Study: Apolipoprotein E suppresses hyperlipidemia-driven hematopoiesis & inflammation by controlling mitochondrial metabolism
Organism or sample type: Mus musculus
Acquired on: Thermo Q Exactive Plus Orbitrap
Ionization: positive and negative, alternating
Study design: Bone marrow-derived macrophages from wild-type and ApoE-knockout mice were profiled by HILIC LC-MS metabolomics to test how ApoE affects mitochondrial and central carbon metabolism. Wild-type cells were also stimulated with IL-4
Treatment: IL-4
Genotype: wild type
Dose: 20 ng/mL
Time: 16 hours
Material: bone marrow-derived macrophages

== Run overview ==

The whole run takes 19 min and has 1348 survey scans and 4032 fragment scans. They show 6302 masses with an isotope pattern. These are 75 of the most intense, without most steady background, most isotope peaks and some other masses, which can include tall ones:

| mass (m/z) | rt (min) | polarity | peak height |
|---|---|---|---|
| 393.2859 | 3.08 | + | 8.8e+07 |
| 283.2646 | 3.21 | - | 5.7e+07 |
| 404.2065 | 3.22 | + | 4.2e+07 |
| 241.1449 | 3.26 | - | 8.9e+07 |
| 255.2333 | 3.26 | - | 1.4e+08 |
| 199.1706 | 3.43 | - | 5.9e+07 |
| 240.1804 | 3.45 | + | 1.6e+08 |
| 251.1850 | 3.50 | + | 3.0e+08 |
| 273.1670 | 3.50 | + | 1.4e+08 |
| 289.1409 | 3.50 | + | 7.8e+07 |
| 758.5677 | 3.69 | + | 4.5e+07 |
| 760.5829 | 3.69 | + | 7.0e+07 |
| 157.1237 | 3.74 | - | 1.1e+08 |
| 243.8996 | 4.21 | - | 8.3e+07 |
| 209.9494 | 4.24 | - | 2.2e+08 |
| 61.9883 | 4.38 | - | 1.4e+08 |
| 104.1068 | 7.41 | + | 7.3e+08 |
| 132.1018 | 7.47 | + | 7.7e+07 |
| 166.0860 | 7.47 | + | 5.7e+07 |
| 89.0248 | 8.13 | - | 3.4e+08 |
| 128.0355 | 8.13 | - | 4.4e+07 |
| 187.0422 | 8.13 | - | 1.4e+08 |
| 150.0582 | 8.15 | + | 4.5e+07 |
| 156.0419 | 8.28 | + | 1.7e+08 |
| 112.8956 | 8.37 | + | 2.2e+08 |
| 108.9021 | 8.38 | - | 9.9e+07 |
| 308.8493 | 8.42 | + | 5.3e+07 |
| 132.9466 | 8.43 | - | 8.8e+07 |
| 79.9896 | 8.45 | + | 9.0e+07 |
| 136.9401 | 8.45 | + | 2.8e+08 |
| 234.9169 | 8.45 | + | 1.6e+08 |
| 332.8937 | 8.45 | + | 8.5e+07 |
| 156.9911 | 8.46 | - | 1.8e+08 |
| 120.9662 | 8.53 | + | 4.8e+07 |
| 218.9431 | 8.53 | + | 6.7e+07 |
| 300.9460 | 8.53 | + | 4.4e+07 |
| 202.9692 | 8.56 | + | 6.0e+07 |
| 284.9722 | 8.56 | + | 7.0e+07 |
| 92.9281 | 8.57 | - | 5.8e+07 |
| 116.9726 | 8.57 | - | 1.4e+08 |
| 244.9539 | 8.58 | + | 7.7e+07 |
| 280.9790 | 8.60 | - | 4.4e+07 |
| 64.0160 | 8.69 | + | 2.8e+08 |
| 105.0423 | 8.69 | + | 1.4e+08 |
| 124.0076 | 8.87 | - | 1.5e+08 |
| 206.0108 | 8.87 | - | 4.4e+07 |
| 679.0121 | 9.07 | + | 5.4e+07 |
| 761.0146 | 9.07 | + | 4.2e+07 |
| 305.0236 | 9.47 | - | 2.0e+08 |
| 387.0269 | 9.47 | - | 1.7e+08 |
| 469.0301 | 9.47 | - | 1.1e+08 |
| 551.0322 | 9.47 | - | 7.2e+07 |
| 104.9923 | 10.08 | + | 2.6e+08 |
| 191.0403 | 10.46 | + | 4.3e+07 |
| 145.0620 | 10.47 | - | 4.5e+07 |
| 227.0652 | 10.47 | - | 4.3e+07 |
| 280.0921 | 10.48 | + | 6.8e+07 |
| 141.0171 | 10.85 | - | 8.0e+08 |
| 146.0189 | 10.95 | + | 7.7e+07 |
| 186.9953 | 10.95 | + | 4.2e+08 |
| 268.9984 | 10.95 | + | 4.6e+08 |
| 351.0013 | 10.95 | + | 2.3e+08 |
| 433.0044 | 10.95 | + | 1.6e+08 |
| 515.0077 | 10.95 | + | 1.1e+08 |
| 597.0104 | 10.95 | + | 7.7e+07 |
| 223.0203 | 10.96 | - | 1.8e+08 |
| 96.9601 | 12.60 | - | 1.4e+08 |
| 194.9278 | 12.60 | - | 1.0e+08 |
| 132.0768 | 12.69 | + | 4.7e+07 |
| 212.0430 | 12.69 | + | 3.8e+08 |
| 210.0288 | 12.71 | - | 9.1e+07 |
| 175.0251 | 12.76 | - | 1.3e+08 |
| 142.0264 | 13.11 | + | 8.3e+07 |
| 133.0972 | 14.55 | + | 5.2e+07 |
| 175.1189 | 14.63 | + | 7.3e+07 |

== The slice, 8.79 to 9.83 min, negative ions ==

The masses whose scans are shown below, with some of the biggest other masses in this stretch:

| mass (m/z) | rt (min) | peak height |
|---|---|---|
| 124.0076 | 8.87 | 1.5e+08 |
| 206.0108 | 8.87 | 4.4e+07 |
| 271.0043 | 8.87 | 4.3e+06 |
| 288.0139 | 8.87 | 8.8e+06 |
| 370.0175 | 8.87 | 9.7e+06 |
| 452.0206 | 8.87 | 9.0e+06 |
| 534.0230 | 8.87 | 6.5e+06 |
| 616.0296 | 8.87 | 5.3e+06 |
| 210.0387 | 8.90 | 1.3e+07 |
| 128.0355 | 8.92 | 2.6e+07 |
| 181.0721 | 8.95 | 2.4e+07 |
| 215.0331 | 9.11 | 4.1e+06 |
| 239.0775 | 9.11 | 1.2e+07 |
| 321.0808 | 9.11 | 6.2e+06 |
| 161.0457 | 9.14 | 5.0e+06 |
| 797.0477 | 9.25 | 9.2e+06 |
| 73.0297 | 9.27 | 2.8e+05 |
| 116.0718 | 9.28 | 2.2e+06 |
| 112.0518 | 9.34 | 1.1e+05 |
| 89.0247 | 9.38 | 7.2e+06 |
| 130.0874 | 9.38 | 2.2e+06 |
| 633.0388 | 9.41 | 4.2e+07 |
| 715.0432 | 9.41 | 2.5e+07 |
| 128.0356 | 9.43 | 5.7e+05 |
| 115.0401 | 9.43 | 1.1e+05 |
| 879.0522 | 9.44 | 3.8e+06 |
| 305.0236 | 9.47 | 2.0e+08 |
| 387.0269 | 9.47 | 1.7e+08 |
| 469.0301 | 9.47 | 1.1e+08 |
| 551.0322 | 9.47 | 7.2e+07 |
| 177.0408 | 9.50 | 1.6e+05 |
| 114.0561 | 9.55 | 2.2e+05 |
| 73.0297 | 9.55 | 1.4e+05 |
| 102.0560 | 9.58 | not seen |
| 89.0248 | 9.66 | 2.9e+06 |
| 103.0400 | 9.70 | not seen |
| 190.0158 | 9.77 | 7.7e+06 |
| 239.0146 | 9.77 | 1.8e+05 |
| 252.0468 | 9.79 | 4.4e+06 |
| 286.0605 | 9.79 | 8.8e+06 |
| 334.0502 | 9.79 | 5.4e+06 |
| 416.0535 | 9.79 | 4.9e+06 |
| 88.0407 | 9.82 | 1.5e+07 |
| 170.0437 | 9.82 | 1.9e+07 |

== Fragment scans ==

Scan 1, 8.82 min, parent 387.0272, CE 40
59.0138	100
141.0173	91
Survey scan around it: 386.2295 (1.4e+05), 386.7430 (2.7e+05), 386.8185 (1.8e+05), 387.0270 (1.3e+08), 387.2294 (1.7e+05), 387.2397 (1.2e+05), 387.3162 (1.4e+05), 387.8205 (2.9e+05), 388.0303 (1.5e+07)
Probably not a sample metabolite as such: salt cluster ion, C10H15O10Na4-. Estimated probability 0.95.

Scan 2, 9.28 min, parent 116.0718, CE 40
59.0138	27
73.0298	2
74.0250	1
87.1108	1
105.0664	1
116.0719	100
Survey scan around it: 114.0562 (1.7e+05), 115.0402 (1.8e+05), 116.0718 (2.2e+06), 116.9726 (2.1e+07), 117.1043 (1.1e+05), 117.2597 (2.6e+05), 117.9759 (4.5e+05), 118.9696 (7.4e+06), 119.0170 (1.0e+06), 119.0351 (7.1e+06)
Ion formula C5H10NO2-; adduct and structure open. Estimated probability 1.00. Likely class: Carboxylic acids and derivatives.
Peak formulas, by exact mass: 59.0138 = C2H3O2- (C3H7N lost); 73.0298 = C3H5O2- (C2H5N lost); 116.0719 = C5H10NO2- (precursor)

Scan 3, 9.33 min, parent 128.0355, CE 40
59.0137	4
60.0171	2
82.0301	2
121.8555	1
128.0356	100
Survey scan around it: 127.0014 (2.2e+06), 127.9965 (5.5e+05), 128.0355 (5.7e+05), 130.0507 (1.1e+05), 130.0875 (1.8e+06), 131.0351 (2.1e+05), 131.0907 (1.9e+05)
Ion formula C5H6NO3-; adduct and structure open. Estimated probability 0.99.
Peak formulas, by exact mass: 59.0137 = C2H3O2- (C3H3NO lost); 82.0301 = C4H4NO- (CH2O2 lost); 128.0356 = C5H6NO3- (precursor)

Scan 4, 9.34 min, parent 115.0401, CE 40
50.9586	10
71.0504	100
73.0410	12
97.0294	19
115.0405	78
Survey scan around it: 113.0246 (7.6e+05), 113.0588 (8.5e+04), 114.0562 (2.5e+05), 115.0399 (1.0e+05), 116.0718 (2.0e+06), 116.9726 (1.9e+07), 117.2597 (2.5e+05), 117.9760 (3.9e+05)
Ion C5H7O3-, likely [M-H]- of C5H8O3; structure open. Estimated probability 0.99.
Peak formulas, by exact mass: 71.0504 = C4H7O- (CO2 lost); 97.0294 = C5H5O2- (H2O lost); 115.0405 = C5H7O3- (precursor)
Chance of each structure for C5H8O3 [M-H]-: 5-oxopentanoate, O=CCCCC(=O)O: 0.12; 4-hydroxypent-3-enoic acid, CC(O)=CCC(=O)O: 0.05; something else: 0.83

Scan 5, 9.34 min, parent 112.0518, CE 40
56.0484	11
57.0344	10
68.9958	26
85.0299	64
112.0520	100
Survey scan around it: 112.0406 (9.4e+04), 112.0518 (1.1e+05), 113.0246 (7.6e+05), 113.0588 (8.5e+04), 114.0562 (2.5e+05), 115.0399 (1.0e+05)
Ion C4H6N3O-, likely [M-H]- of C4H7N3O; structure open.

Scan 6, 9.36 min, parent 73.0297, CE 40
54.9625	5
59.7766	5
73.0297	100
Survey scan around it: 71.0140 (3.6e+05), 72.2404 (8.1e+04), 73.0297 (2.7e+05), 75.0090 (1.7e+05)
Ion formula C3H5O2-; adduct and structure open. May be an in-source fragment.

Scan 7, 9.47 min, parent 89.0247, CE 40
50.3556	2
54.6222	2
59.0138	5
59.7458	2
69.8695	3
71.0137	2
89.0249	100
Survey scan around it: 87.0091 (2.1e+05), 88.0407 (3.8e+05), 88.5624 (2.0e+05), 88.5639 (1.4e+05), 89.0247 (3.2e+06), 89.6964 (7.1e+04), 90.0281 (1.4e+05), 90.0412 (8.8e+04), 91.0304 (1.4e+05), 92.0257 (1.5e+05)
Ion formula C3H5O3-; adduct and structure open. May be an in-source fragment.

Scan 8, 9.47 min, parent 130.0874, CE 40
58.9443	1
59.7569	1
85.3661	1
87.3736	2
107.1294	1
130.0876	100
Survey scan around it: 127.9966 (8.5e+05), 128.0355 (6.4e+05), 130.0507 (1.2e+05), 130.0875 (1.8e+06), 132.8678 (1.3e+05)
Ion formula C6H12NO2-; adduct and structure open. A better scan would help confirm this.

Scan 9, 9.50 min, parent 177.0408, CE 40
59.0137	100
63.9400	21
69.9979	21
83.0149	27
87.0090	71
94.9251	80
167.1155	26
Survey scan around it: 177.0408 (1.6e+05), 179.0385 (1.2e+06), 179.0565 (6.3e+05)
[M-H]- of C6H10O6; a weak lead is 2-keto-3-deoxy-d-gluconic acid, O=C(O)C(=O)CC(O)C(O)CO or something close to it. Estimated probability 0.53.
Peak formulas, by exact mass: 59.0137 = C2H3O2- (C4H6O4 lost); 83.0149 = C4H3O2- (C2H6O4 lost); 87.0090 = C3H3O3- (C3H6O3 lost)
Chance of each structure for C6H10O6 [M-H]-: 2-keto-3-deoxy-d-gluconic acid, O=C(O)C(=O)CC(O)C(O)CO: 0.47; Glucosone, O=CC(=O)C(O)C(O)C(O)CO: 0.08; 2-dehydro-glucopyranose, O=C1C(O)OC(CO)C(O)C1O: 0.07; ribo-Hexos-3-ulose, O=CC(O)C(=O)C(O)C(O)CO: 0.03; something else: 0.35

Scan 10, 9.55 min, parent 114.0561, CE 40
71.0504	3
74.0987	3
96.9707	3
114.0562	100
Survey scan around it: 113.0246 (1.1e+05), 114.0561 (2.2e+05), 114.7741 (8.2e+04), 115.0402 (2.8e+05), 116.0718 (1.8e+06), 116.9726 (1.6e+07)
Ion C5H8NO2-, likely [M-H]- of C5H9NO2; structure open.

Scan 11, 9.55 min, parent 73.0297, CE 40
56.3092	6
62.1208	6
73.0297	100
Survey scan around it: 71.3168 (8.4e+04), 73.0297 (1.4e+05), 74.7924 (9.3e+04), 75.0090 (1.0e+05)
Tentative composition C3H5O2-. A better scan would help confirm this.

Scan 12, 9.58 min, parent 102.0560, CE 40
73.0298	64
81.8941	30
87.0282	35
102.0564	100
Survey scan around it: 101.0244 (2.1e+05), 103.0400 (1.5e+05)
Ion C4H8NO2-, likely [M-H]- of C4H9NO2; structure open.

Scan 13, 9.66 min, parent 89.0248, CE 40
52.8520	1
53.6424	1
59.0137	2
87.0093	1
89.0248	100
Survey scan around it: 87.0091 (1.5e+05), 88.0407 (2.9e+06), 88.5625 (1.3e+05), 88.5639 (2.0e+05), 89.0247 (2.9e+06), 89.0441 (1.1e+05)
Ion C3H5O3-, likely [M-H]- of C3H6O3; structure open.

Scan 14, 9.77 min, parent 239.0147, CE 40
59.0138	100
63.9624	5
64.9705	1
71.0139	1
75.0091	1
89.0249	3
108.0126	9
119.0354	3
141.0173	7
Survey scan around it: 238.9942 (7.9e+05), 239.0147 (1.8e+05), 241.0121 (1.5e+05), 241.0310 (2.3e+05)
Fragments with one fitting formula: 59.0138 C2H3O2-. Ranked ion formulas (unconfirmed): C7H12O5PS-, score 0.28. The spectrum may be mixed.

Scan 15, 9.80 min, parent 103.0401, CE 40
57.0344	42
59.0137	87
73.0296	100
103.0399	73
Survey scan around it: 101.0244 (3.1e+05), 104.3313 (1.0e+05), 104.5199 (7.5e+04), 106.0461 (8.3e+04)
Ion formula C4H7O3-; adduct and structure open. Estimated probability 1.00. Likely class: Organooxygen compounds.
Peak formulas, by exact mass: 57.0344 = C3H5O- (CH2O2 lost); 59.0137 = C2H3O2- (C2H4O lost); 73.0296 = C3H5O2- (CH2O lost); 103.0399 = C4H7O3- (precursor)

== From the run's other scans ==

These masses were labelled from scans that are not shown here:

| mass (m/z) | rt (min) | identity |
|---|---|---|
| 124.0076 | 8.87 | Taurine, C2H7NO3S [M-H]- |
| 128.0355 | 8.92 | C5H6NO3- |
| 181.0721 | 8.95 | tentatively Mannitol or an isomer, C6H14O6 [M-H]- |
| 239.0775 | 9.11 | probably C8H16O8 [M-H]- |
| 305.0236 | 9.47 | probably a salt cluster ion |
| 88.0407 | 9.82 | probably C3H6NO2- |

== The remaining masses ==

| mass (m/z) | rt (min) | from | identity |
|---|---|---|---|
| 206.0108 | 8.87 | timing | probably [M-H+CH3COONa]- of the molecule that gives 124.0076 (Taurine) |
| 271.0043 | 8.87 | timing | probably [2M+Na-2H]- of the molecule that gives 124.0076 (Taurine) |
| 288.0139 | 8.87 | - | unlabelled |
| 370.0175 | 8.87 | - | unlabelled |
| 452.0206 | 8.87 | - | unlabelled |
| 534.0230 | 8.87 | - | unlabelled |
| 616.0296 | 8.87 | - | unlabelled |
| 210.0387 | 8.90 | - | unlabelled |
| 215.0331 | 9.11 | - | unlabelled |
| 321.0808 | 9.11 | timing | probably [M-H+CH3COONa]- of the molecule that gives 239.0775 (C8H16O8) |
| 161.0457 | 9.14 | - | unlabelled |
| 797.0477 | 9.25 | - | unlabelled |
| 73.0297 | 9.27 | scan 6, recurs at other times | probably C3H5O2- (perhaps background, or a peak's tail) |
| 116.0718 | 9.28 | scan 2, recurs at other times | C5H10NO2- (perhaps background, or a peak's tail) |
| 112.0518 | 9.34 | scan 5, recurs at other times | probably C4H7N3O [M-H]- (perhaps background, or a peak's tail) |
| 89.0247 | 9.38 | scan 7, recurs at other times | probably C3H5O3- (perhaps background, or a peak's tail) |
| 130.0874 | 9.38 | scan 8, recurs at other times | probably C6H12NO2- (perhaps background, or a peak's tail) |
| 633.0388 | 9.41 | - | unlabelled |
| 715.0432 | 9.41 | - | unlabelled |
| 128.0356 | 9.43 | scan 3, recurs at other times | C5H6NO3- (perhaps background, or a peak's tail) |
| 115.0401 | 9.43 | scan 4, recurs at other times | probably C5H8O3 [M-H]- (perhaps background, or a peak's tail) |
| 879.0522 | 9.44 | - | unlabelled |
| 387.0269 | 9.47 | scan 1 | probably a salt cluster ion |
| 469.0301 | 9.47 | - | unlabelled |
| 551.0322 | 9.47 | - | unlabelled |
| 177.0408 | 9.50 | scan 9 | tentatively 2-keto-3-deoxy-d-gluconic acid or an isomer, C6H10O6 [M-H]- |
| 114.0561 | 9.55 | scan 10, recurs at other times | probably C5H9NO2 [M-H]- (perhaps background, or a peak's tail) |
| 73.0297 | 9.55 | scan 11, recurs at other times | tentatively C3H5O2- (perhaps background, or a peak's tail) |
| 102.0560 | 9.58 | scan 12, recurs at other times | probably C4H9NO2 [M-H]- (not in the survey scan, so doubtful) (perhaps background, or a peak's tail) |
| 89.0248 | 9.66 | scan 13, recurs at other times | probably C3H6O3 [M-H]- (perhaps background, or a peak's tail) |
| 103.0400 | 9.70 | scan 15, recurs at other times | C4H7O3- (not in the survey scan, so doubtful) (perhaps background, or a peak's tail) |
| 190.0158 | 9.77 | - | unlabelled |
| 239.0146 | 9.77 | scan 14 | unlabelled |
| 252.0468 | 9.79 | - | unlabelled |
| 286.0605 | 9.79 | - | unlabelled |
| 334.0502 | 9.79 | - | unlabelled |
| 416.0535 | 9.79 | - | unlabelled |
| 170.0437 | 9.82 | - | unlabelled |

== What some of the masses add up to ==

- At 8.87 min, 3 masses probably come from one molecule, Taurine (C2H7NO3S): 124.0076 [M-H]-, 206.0108 [M-H+CH3COONa]- and 271.0043 [2M+Na-2H]-.
- At 9.11 min, 2 masses probably come from one molecule, C8H16O8: 239.0775 [M-H]- and 321.0808 [M-H+CH3COONa]-.